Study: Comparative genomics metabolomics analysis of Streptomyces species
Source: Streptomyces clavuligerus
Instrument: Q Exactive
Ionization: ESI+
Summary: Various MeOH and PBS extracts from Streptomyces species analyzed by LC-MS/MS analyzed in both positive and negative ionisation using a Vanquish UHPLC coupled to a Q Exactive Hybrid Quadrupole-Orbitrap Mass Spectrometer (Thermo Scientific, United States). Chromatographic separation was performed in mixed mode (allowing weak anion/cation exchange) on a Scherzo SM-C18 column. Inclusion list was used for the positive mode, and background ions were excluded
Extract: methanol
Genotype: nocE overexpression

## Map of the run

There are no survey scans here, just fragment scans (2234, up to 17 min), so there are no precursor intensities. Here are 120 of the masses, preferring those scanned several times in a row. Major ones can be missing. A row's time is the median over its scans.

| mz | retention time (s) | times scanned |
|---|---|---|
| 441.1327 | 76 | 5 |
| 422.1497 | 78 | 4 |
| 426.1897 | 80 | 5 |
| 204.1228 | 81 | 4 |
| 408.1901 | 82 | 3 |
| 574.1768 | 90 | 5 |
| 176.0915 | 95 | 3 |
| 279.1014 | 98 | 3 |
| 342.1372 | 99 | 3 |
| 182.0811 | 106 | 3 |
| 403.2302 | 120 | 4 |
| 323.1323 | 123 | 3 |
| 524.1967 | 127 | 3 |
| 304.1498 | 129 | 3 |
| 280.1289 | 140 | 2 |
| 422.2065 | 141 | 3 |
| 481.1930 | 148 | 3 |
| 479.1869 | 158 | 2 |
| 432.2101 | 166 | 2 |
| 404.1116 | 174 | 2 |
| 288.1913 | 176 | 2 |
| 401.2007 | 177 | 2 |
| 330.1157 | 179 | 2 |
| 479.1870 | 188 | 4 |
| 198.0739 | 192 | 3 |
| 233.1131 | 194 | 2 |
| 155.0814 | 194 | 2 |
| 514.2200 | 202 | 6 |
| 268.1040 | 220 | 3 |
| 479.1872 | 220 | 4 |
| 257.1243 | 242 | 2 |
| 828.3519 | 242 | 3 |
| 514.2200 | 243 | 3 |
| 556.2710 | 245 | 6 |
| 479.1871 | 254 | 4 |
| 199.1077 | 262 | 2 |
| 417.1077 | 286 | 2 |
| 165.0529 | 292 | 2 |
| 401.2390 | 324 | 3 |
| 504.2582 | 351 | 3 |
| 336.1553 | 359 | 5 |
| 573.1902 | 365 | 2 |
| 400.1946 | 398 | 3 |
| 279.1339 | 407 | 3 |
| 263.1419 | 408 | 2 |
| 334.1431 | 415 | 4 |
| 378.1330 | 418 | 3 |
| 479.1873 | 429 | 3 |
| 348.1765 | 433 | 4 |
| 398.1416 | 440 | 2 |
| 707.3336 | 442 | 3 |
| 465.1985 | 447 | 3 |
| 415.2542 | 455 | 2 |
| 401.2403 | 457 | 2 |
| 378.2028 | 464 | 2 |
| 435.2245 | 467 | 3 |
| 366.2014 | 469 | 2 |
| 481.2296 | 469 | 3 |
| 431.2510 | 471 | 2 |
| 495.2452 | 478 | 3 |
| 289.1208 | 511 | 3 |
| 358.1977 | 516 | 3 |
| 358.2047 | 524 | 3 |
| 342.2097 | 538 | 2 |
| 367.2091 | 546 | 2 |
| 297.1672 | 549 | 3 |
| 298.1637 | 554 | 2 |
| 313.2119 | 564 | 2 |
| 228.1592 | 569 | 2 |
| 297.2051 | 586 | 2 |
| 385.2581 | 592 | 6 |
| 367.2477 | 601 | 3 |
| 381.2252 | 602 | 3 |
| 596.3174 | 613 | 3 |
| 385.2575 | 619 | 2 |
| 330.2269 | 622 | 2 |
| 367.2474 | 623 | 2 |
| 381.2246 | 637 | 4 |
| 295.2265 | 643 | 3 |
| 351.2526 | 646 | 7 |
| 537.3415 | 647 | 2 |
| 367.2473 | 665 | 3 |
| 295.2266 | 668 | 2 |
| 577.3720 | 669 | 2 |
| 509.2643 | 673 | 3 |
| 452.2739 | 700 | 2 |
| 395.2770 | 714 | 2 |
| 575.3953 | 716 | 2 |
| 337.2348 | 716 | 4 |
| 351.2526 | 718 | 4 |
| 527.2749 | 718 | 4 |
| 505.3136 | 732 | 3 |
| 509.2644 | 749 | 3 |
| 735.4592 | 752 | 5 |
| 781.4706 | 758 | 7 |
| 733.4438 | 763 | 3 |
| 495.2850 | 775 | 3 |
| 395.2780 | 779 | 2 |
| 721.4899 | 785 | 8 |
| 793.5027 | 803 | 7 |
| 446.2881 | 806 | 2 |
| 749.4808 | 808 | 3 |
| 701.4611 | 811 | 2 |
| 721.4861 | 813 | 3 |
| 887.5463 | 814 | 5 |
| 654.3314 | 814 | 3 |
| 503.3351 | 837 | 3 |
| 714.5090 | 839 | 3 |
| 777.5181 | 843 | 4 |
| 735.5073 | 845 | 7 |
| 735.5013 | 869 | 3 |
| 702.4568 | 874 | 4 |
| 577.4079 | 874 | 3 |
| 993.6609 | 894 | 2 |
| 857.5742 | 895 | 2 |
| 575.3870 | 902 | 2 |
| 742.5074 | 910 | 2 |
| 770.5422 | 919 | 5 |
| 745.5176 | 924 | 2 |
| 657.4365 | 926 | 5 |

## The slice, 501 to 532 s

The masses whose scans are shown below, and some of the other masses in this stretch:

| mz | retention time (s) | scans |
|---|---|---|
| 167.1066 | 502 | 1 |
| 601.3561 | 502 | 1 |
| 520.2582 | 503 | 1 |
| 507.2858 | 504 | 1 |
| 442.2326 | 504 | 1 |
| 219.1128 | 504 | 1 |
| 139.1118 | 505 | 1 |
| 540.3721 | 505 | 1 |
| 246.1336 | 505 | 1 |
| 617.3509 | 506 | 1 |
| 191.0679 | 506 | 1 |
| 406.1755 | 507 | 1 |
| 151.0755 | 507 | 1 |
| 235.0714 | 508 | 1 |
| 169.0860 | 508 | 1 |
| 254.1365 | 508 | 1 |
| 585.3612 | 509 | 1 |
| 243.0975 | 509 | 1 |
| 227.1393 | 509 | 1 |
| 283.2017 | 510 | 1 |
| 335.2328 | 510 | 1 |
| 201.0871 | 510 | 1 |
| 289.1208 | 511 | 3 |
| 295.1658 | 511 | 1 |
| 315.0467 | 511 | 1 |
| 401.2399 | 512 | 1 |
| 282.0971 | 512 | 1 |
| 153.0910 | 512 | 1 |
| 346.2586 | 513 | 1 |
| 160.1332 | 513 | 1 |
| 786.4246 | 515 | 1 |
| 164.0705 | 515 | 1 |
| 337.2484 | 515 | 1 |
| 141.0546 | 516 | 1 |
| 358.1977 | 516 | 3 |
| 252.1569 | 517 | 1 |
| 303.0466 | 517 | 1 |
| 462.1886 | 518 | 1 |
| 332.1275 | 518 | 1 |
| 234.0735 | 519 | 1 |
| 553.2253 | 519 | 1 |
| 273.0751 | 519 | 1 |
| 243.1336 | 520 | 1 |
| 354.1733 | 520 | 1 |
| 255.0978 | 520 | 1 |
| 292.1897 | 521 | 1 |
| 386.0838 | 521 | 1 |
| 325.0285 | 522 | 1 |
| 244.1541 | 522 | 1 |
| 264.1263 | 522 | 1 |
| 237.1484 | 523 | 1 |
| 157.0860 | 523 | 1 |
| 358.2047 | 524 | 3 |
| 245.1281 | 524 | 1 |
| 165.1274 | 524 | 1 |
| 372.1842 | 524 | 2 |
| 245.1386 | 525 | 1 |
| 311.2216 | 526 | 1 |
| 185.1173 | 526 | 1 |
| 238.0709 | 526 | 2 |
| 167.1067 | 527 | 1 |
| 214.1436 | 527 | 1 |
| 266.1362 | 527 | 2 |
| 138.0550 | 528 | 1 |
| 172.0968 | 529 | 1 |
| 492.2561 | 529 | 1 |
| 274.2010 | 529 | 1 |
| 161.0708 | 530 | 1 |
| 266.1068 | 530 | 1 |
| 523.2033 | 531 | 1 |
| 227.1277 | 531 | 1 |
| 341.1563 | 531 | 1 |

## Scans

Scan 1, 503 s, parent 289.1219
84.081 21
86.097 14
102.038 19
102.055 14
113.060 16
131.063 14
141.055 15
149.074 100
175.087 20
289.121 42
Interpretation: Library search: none. Candidate ion formulas, none certain: C12H21N2O4S+, score 0.86. If right, neutral C12H20N2O4S, [M+H]+. Assuming C12H21N2O4S+: assigned ions: 175.087 C10H11N2O+, 149.074 C5H13N2OS+, 141.055 C7H9O3+, 131.063 C5H11N2S+, 113.060 C6H9O2+, 102.055 C4H8NO2+, 102.038 C4H8NS+, 86.097 C5H12N+, 84.081 C5H10N+.

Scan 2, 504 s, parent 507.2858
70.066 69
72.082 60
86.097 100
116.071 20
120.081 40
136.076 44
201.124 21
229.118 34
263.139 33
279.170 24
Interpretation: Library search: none. No confident formula. By mass alone: 136.076 C8H10NO+, 120.081 C8H10N+, 116.071 C5H10NO2+, 86.097 C5H12N+, 72.082 C4H10N+. Possible markers: 136.076 (tyrosine immonium), 120.081 (phenylalanine immonium), 86.097 (leucine or isoleucine immonium).

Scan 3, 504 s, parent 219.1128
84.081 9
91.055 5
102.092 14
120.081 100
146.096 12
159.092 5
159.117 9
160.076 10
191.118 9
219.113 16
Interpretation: Likely formula C12H14N2O2 ([M+H]+, ion C12H15N2O2+). Confidence 0.91. Likely class: Carboxylic acids and derivatives.
Candidates for C12H14N2O2 [M+H]+, with the chance of each: Cyclo(L-Phe-Ala), CC1NC(=O)C(Cc2ccccc2)NC1=O (0.11); not listed (0.89)
Annotated peaks: m/z 219.113 precursor; m/z 191.118 C11H15N2O+ loss of CO; m/z 160.076 C10H10NO+ loss of C2H5NO; m/z 159.092 C10H11N2+ loss of C2H4O2; m/z 146.096 C10H12N+ loss of C2H3NO2; m/z 120.081 C8H10N+ loss of C4H5NO2; m/z 91.055 C7H7+; m/z 84.081 C5H10N+

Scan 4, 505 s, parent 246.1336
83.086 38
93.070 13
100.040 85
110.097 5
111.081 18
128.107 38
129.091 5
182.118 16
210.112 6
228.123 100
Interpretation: Likely formula C11H19NO5 ([M+H]+, ion C11H20NO5+). Confidence 0.98. Likely class: Fatty Acyls.
Candidates for C11H19NO5 [M+H]+, with the chance of each: O=C(O)CCCCCCNC(=O)CCC(=O)O (in silico) (0.14); 6-(3-carboxypropanoylamino)-2-methylhexanoic acid, CC(CCCCNC(=O)CCC(=O)O)C(=O)O (0.05); not listed (0.81)
Annotated peaks: m/z 228.123 C11H18NO4+ loss of H2O; m/z 210.112 C11H16NO3+ loss of 2 H2O; m/z 182.118 C10H16NO2+ loss of CH2O2 + H2O; m/z 129.091 C7H13O2+; m/z 128.107 C7H14NO+; m/z 111.081 C7H11O+; m/z 110.097 C7H12N+; m/z 100.040 C4H6NO2+; m/z 93.070 C7H9+; m/z 83.086 C6H11+

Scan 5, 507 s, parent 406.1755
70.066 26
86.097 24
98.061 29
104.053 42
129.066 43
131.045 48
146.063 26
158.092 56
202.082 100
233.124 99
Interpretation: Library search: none. Candidate ion formulas, none certain: C15H28N5O6S+, score 0.40. By mass alone: 158.092 C6H12N3O2+, 129.066 C5H9N2O2+, 98.061 C5H8NO+, 86.097 C5H12N+, 70.066 C4H8N+. Possible markers: 86.097 (leucine or isoleucine immonium), 70.066 (proline immonium).

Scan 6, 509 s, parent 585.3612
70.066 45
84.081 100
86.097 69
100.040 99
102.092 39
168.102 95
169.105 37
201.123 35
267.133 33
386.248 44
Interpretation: [M+H]+ of C27H48N6O8. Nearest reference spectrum dehydroxynocardamine, C1CC(=O)NCCCCCNC(=O)CCC(=O)N(O)CCCCCNC(=O)CCC(=O)N(O)CCCCCNC1=O; the fit is partial, so an isomer is as likely.
Annotated peaks: m/z 201.123 C9H17N2O3+; m/z 168.102 C9H14NO2+; m/z 102.092 C5H12NO+; m/z 100.040 C4H6NO2+; m/z 86.097 C5H12N+; m/z 84.081 C5H10N+; m/z 70.066 C4H8N+

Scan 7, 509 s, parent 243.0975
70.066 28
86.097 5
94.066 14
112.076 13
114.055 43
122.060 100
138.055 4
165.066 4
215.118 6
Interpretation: The ion is C10H15N2O5+. Confidence 0.99.
Annotated peaks: m/z 165.066 C8H9N2O2+ loss of C2H6O3; m/z 138.055 C7H8NO2+; m/z 122.060 C7H8NO+; m/z 114.055 C5H8NO2+; m/z 112.076 C6H10NO+; m/z 94.066 C6H8N+; m/z 86.097 C5H12N+; m/z 70.066 C4H8N+

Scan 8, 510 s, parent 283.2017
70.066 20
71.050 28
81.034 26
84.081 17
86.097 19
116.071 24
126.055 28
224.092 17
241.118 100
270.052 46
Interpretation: Tentative composition C15H27N2O3+. This ion alone may not settle the call. Confidence 0.57.
Annotated peaks: m/z 126.055 C6H8NO2+; m/z 116.071 C5H10NO2+; m/z 86.097 C5H12N+; m/z 84.081 C5H10N+; m/z 81.034 C5H5O+; m/z 71.050 C4H7O+; m/z 70.066 C4H8N+

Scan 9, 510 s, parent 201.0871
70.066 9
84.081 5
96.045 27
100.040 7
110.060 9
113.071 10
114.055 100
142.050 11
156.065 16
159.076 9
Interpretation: The ion is C8H13N2O4+. Confidence 0.99. Likely class: Carboxylic acids and derivatives.
Annotated peaks: m/z 159.076 C6H11N2O3+ loss of C2H2O; m/z 156.065 C7H10NO3+ loss of CH3NO; m/z 142.050 C6H8NO3+ loss of C2H5NO; m/z 114.055 C5H8NO2+ loss of C3H5NO2; m/z 113.071 C5H9N2O+ loss of C3H4O3; m/z 110.060 C6H8NO+ loss of C2H5NO3; m/z 100.040 C4H6NO2+; m/z 96.045 C5H6NO+; m/z 84.081 C5H10N+; m/z 70.066 C4H8N+

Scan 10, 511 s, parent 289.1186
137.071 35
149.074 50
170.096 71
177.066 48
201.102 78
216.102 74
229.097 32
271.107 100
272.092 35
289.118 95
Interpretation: Likely formula C15H16N2O4 ([M+H]+, ion C15H17N2O4+). Confidence 0.93.
Annotated peaks: m/z 289.118 precursor; m/z 272.092 C15H14NO4+ loss of NH3; m/z 271.107 C15H15N2O3+ loss of H2O; m/z 229.097 C13H13N2O2+ loss of C2H4O2; m/z 216.102 C13H14NO2+ loss of C2H3NO2; m/z 201.102 C12H13N2O+ loss of C3H4O3; m/z 177.066 C9H9N2O2+; m/z 170.096 C12H12N+; m/z 137.071 C7H9N2O+

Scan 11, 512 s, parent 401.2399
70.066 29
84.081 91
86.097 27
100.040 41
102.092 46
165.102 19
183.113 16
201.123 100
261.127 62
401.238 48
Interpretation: Tentative: Bisucaberin (C18H32N4O6, [M+H]+), O=C1CCC(=O)N(O)CCCCCNC(=O)CCC(=O)N(O)CCCCCN1, or a close isomer. Compound class: Phenylpropanoids and polyketides > Macrolactams.
Annotated peaks: m/z 401.238 precursor; m/z 201.123 C9H17N2O3+; m/z 183.113 C9H15N2O2+; m/z 165.102 C9H13N2O+; m/z 102.092 C5H12NO+; m/z 100.040 C4H6NO2+; m/z 86.097 C5H12N+; m/z 84.081 C5H10N+; m/z 70.066 C4H8N+

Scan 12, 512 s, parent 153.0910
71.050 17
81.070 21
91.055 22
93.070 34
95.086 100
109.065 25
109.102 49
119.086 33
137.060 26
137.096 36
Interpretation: The ion is C9H13O2+. Confidence 0.98.
Annotated peaks: m/z 137.060 C8H9O2+ loss of CH4; m/z 109.102 C8H13+ loss of CO2; m/z 109.065 C7H9O+ loss of C2H4O; m/z 95.086 C7H11+ loss of C2H2O2; m/z 93.070 C7H9+ loss of C2H4O2; m/z 91.055 C7H7+ loss of C2H6O2; m/z 81.070 C6H9+ loss of C3H4O2; m/z 71.050 C4H7O+ loss of C5H6O

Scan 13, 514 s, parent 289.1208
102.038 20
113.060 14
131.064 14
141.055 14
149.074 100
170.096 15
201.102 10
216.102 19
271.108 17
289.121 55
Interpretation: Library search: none. Candidate ion formulas, none certain: C12H21N2O4S+, score 0.78. If right, neutral C12H20N2O4S, [M+H]+. Assuming C12H21N2O4S+: assigned ions: 201.102 C12H13N2O+, 149.074 C5H13N2OS+, 141.055 C7H9O3+, 131.064 C5H11N2S+, 113.060 C6H9O2+, 102.038 C4H8NS+.

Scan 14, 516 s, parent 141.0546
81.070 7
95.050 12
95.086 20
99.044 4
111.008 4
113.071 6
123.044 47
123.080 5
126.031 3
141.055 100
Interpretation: Likely formula C7H8O3 ([M+H]+, ion C7H9O3+). Confidence 0.96.
Annotated peaks: m/z 141.055 precursor; m/z 123.044 C7H7O2+ loss of H2O; m/z 111.008 C5H3O3+ loss of C2H6; m/z 99.044 C5H7O2+ loss of C2H2O; m/z 95.050 C6H7O+ loss of CH2O2

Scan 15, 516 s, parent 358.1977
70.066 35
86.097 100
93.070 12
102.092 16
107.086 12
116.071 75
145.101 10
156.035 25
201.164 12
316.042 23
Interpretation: Likely formula C16H27N3O6 ([M+H]+, ion C16H28N3O6+). Confidence 0.83.
Annotated peaks: m/z 201.164 C15H21+; m/z 145.101 C11H13+; m/z 116.071 C5H10NO2+; m/z 107.086 C8H11+; m/z 102.092 C5H12NO+; m/z 93.070 C7H9+; m/z 86.097 C5H12N+; m/z 70.066 C4H8N+

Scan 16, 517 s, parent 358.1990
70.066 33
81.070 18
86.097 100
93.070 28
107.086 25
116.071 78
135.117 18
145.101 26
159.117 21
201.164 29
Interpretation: Likely formula C16H27N3O6 ([M+H]+, ion C16H28N3O6+). Confidence 0.82.
Annotated peaks: m/z 201.164 C15H21+; m/z 159.117 C12H15+; m/z 145.101 C11H13+; m/z 135.117 C10H15+; m/z 116.071 C5H10NO2+; m/z 107.086 C8H11+; m/z 93.070 C7H9+; m/z 86.097 C5H12N+; m/z 81.070 C6H9+; m/z 70.066 C4H8N+

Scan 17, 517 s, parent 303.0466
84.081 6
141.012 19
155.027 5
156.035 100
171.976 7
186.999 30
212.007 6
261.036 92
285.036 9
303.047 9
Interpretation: Likely formula C11H14N2O4S2 ([M+H]+, ion C11H15N2O4S2+). Confidence 0.98.
Annotated peaks: m/z 303.047 precursor; m/z 285.036 C11H13N2O3S2+ loss of H2O; m/z 261.036 C9H13N2O3S2+ loss of C2H2O; m/z 186.999 C6H7N2OS2+; m/z 156.035 C6H8N2OS+•; m/z 155.027 C6H7N2OS+; m/z 141.012 C5H5N2OS+; m/z 84.081 C5H10N+

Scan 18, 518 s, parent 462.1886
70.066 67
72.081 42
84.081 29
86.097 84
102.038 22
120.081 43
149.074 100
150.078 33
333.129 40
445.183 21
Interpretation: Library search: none. No confident formula. By mass alone: 120.081 C8H10N+, 86.097 C5H12N+, 84.081 C5H10N+, 72.081 C4H10N+, 70.066 C4H8N+. Possible markers: 120.081 (phenylalanine immonium), 86.097 (leucine or isoleucine immonium), 84.081 (lysine or pipecolate immonium).

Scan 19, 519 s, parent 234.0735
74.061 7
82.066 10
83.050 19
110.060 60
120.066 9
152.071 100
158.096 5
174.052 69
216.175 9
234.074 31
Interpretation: Likely formula C10H13NO4 ([M+Na]+, ion C10H13NNaO4+). Confidence 0.98.
Annotated peaks: m/z 234.074 precursor; m/z 174.052 C8H9NNaO2+ loss of C2H4O2; m/z 152.071 C8H10NO2+ loss of C2H3NaO2; m/z 120.066 C4H10NO3+; m/z 110.060 C6H8NO+; m/z 83.050 C5H7O+; m/z 82.066 C5H8N+; m/z 74.061 C3H8NO+

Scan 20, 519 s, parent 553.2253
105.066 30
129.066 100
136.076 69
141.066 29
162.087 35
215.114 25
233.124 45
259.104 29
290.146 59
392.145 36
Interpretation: Likely formula C23H32N6O10 ([M+H]+, ion C23H33N6O10+). Confidence 0.97. Likely class: Peptidomimetics.
Annotated peaks: m/z 392.145 C18H22N3O7+; m/z 290.146 C10H20N5O5+; m/z 233.124 C8H17N4O4+; m/z 215.114 C8H15N4O3+; m/z 162.087 C5H12N3O3+; m/z 141.066 C6H9N2O2+; m/z 136.076 C8H10NO+; m/z 129.066 C5H9N2O2+; m/z 105.066 C3H9N2O2+

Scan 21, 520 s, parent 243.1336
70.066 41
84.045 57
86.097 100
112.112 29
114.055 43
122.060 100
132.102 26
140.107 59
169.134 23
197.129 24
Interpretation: The ion is C11H19N2O4+. Confidence 0.99.
Annotated peaks: m/z 197.129 C10H17N2O2+ loss of CH2O2; m/z 169.134 C9H17N2O+ loss of C2H2O3; m/z 140.107 C8H14NO+; m/z 132.102 C6H14NO2+; m/z 122.060 C7H8NO+; m/z 114.055 C5H8NO2+; m/z 112.112 C7H14N+; m/z 86.097 C5H12N+; m/z 84.045 C4H6NO+; m/z 70.066 C4H8N+

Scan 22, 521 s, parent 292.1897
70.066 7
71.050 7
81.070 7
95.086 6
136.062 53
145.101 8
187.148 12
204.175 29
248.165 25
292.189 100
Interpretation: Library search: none. No confident formula. By mass alone: 145.101 C11H13+, 136.062 C5H6N5+, 95.086 C7H11+, 81.070 C6H9+, 71.050 C4H7O+, 70.066 C4H8N+. Possible markers: 136.062 (protonated adenine).

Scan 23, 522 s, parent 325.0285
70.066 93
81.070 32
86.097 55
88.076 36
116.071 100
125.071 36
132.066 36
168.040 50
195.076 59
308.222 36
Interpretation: Comes out with scan 17, and together they fit one molecule, C11H14N2O4S2, as [M+H]+ there and [M+Na]+ here. The ion is then C11H14N2NaO4S2+.
Annotated peaks: m/z 195.076 C9H11N2O3+; m/z 132.066 C5H10NO3+; m/z 125.071 C6H9N2O+; m/z 116.071 C5H10NO2+; m/z 88.076 C4H10NO+; m/z 86.097 C5H12N+; m/z 81.070 C6H9+; m/z 70.066 C4H8N+

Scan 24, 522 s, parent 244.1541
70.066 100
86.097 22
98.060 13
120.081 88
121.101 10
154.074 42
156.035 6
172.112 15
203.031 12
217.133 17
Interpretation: Tentative composition C12H22NO4+. Confidence 0.89.
Annotated peaks: m/z 172.112 C12H14N+; m/z 121.101 C9H13+; m/z 120.081 C8H10N+; m/z 98.060 C5H8NO+; m/z 86.097 C5H12N+; m/z 70.066 C4H8N+

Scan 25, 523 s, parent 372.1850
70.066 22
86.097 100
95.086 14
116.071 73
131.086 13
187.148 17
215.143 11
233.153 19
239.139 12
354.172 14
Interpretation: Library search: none. Candidate ion formulas, none certain: C18H30NO5S+, score 0.22. By mass alone: 131.086 C10H11+, 116.071 C5H10NO2+, 95.086 C7H11+, 86.097 C5H12N+, 70.066 C4H8N+. Possible markers: 86.097 (leucine or isoleucine immonium), 70.066 (proline immonium).

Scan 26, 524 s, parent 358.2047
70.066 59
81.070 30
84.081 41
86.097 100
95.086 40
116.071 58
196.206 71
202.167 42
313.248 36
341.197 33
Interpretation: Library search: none. Candidate ion formulas, none certain: C18H32NO4S+, score 0.54. If right, neutral C18H31NO4S, [M+H]+. Assuming C18H32NO4S+: assigned product ions: 196.206 C13H26N+, 116.071 C5H10NO2+, 95.086 C7H11+, 86.097 C5H12N+, 84.081 C5H10N+, 81.070 C6H9+, 70.066 C4H8N+.

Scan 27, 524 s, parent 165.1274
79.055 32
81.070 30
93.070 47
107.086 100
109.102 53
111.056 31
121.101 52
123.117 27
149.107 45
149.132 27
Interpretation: The ion is C11H17O+. Confidence 1.00.
Annotated peaks: m/z 123.117 C9H15+ loss of C2H2O; m/z 121.101 C9H13+ loss of C2H4O; m/z 109.102 C8H13+ loss of C3H4O; m/z 107.086 C8H11+ loss of C3H6O; m/z 93.070 C7H9+ loss of C4H8O; m/z 81.070 C6H9+ loss of C5H8O; m/z 79.055 C6H7+ loss of C5H10O

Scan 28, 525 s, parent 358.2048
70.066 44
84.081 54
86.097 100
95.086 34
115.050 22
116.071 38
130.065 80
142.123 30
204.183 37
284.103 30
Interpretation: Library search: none. Candidate ion formulas, none certain: C18H32NO4S+, score 0.49. By mass alone: 142.123 C8H16NO+, 130.065 C9H8N+, 116.071 C5H10NO2+, 115.050 C4H7N2O2+, 95.086 C7H11+, 86.097 C5H12N+, 84.081 C5H10N+, 70.066 C4H8N+. Possible markers: 130.065 (indole methylene), 86.097 (leucine or isoleucine immonium), 84.081 (lysine or pipecolate immonium).

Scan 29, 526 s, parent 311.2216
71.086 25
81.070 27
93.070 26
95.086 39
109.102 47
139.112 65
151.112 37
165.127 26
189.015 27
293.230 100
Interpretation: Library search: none. No confident formula. By mass alone: 165.127 C11H17O+, 151.112 C10H15O+, 139.112 C9H15O+, 109.102 C8H13+, 95.086 C7H11+, 93.070 C7H9+, 81.070 C6H9+, 71.086 C5H11+.

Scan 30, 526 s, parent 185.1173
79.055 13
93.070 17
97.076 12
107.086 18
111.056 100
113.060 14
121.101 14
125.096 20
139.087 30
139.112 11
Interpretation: Likely formula C10H16O3 ([M+H]+, ion C10H17O3+).

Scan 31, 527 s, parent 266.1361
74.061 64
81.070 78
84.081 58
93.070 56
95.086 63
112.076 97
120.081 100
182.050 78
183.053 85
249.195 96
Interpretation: Tentative composition C12H21NNaO4+. This scan alone may not settle the call. Confidence 0.78.
Annotated peaks: m/z 120.081 C8H10N+; m/z 112.076 C6H10NO+; m/z 95.086 C7H11+; m/z 93.070 C7H9+; m/z 84.081 C5H10N+; m/z 81.070 C6H9+; m/z 74.061 C3H8NO+

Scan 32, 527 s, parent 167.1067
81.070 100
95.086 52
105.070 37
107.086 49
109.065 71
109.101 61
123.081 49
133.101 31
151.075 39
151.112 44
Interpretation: Elutes with scan 30, and together they fit one molecule, C10H16O3, as [M+H]+ there and [M+H-H2O]+ here. That would make the ion C10H15O2+.
Annotated peaks: m/z 151.075 C9H11O2+ loss of CH4; m/z 123.081 C8H11O+ loss of C2H4O; m/z 109.101 C8H13+ loss of C2H2O2; m/z 109.065 C7H9O+ loss of C3H6O; m/z 107.086 C8H11+ loss of C2H4O2; m/z 105.070 C8H9+ loss of C2H6O2; m/z 95.086 C7H11+ loss of C3H4O2; m/z 81.070 C6H9+ loss of C4H6O2

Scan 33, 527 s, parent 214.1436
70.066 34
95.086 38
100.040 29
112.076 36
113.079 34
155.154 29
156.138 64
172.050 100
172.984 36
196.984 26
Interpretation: The ion is C11H20NO3+. Much of the strong signal is not assigned to this ion.

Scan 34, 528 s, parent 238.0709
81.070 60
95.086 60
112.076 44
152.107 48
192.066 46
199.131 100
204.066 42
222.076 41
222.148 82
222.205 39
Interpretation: Tentative composition C11H12NO5+. This scan alone may not settle the call.

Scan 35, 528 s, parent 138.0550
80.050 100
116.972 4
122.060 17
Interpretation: The ion is C7H8NO2+. Confidence 0.97.
Annotated peaks: m/z 80.050 C5H6N+ loss of C2H2O2

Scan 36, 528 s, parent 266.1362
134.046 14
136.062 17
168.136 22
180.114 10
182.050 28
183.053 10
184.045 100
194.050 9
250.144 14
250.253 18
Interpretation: Tentative composition C12H21NNaO4+. This scan alone may not settle the call. Much of the strong signal is not assigned to this ion.

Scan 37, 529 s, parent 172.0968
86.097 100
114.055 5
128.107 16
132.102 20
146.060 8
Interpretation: The ion is C8H14NO3+. Confidence 0.99.
Annotated peaks: m/z 128.107 C7H14NO+ loss of CO2; m/z 114.055 C5H8NO2+ loss of C3H6O; m/z 86.097 C5H12N+ loss of C3H2O3

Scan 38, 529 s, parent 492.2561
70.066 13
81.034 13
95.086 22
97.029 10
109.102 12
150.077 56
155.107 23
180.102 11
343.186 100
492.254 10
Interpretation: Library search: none. Candidate ion formulas, none certain: C22H34N7O6+, score 0.11. By mass alone: 155.107 C9H15O2+, 150.077 C6H8N5+, 109.102 C8H13+, 97.029 C5H5O2+, 95.086 C7H11+, 81.034 C5H5O+, 70.066 C4H8N+.

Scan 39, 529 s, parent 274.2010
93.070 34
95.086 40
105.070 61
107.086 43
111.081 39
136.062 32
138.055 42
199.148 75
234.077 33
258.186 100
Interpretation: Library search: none. No confident formula. By mass alone: 136.062 C5H6N5+, 111.081 C7H11O+, 95.086 C7H11+. Possible markers: 136.062 (protonated adenine).

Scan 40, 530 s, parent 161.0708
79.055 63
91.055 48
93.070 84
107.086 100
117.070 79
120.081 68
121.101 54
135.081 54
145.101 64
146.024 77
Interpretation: Tentative composition C9H9N2O+. Much of the strong signal is not assigned to this ion.

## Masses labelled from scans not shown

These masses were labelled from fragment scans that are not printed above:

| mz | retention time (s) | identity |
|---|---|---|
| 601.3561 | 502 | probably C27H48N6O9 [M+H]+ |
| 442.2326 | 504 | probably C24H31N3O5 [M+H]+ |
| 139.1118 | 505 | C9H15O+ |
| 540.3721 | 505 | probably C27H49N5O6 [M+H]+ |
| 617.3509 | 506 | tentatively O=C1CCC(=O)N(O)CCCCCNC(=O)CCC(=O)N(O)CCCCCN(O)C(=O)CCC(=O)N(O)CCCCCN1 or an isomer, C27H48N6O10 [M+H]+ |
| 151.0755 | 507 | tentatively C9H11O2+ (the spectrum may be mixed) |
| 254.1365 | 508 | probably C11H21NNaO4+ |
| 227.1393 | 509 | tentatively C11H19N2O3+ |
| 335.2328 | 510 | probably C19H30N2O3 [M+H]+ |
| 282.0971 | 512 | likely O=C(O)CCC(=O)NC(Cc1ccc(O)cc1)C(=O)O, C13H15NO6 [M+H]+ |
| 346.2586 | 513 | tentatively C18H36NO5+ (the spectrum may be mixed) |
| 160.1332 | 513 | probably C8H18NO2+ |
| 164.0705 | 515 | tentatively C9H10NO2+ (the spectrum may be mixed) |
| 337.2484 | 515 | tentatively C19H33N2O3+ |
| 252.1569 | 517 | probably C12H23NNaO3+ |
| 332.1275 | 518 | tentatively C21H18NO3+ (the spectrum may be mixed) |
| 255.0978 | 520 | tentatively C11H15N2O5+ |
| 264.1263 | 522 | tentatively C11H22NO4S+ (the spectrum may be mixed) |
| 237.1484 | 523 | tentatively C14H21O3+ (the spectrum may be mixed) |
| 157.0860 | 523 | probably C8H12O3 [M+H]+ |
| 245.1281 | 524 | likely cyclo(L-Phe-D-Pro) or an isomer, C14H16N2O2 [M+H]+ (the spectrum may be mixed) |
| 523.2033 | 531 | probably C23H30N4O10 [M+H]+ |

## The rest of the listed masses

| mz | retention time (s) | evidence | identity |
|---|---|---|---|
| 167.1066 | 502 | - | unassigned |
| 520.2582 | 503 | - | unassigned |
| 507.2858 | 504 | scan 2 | unassigned |
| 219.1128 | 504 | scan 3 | probably C12H14N2O2 [M+H]+ |
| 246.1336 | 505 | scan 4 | probably C11H19NO5 [M+H]+ |
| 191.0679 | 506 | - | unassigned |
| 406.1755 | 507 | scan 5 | unassigned |
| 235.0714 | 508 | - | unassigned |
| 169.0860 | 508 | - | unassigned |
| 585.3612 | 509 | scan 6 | tentatively dehydroxynocardamine or an isomer, C27H48N6O8 [M+H]+ |
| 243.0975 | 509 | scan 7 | C10H15N2O5+ |
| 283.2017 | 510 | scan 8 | tentatively C15H27N2O3+ |
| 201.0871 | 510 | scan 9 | C8H13N2O4+ |
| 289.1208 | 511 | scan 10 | probably C15H16N2O4 [M+H]+ |
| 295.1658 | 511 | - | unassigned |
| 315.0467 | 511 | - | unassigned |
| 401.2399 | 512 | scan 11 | tentatively Bisucaberin or an isomer, C18H32N4O6 [M+H]+ |
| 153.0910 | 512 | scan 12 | C9H13O2+ |
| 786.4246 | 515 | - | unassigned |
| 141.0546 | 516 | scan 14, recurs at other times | probably C7H8O3 [M+H]+ (perhaps background, or a peak's tail) |
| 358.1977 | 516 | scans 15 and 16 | probably C16H27N3O6 [M+H]+ |
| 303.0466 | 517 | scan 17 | probably C11H14N2O4S2 [M+H]+ |
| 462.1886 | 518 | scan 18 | unassigned |
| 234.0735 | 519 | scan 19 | probably C10H13NO4 [M+Na]+ |
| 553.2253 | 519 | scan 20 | probably C23H32N6O10 [M+H]+ |
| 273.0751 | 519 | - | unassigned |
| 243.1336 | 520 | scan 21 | C11H19N2O4+ |
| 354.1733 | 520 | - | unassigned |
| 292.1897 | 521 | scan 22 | unassigned |
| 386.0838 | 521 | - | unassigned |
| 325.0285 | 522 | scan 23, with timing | probably [M+Na]+ of the molecule that gives 303.0466 (C11H14N2O4S2) |
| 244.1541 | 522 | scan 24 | tentatively C12H22NO4+ |
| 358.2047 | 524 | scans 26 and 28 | unassigned |
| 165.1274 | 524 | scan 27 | C11H17O+ |
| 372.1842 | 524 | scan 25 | unassigned |
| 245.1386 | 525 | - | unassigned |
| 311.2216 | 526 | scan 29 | unassigned |
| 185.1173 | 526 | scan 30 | probably C10H16O3 [M+H]+ |
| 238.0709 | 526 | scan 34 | tentatively C11H12NO5+ |
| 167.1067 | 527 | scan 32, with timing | probably [M+H-H2O]+ of the molecule that gives 185.1173 (C10H16O3) |
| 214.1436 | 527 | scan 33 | probably C11H20NO3+ (the spectrum may be mixed) |
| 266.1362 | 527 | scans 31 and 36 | tentatively C12H21NNaO4+ |
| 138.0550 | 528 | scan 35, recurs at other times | C7H8NO2+ (perhaps background, or a peak's tail) |
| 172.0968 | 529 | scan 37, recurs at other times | C8H14NO3+ (perhaps background, or a peak's tail) |
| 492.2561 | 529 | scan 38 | unassigned |
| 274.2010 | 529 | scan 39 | unassigned |
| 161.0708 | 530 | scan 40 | tentatively C9H9N2O+ (the spectrum may be mixed) |
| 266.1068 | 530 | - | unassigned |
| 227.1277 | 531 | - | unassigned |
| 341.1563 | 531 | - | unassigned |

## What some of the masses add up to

- At 517 s, 2 masses probably come from one molecule, C11H14N2O4S2: 303.0466 [M+H]+ and 325.0285 [M+Na]+.
- At 526 s, 2 masses probably come from one molecule, C10H16O3: 185.1173 [M+H]+ and 167.1067 [M+H-H2O]+.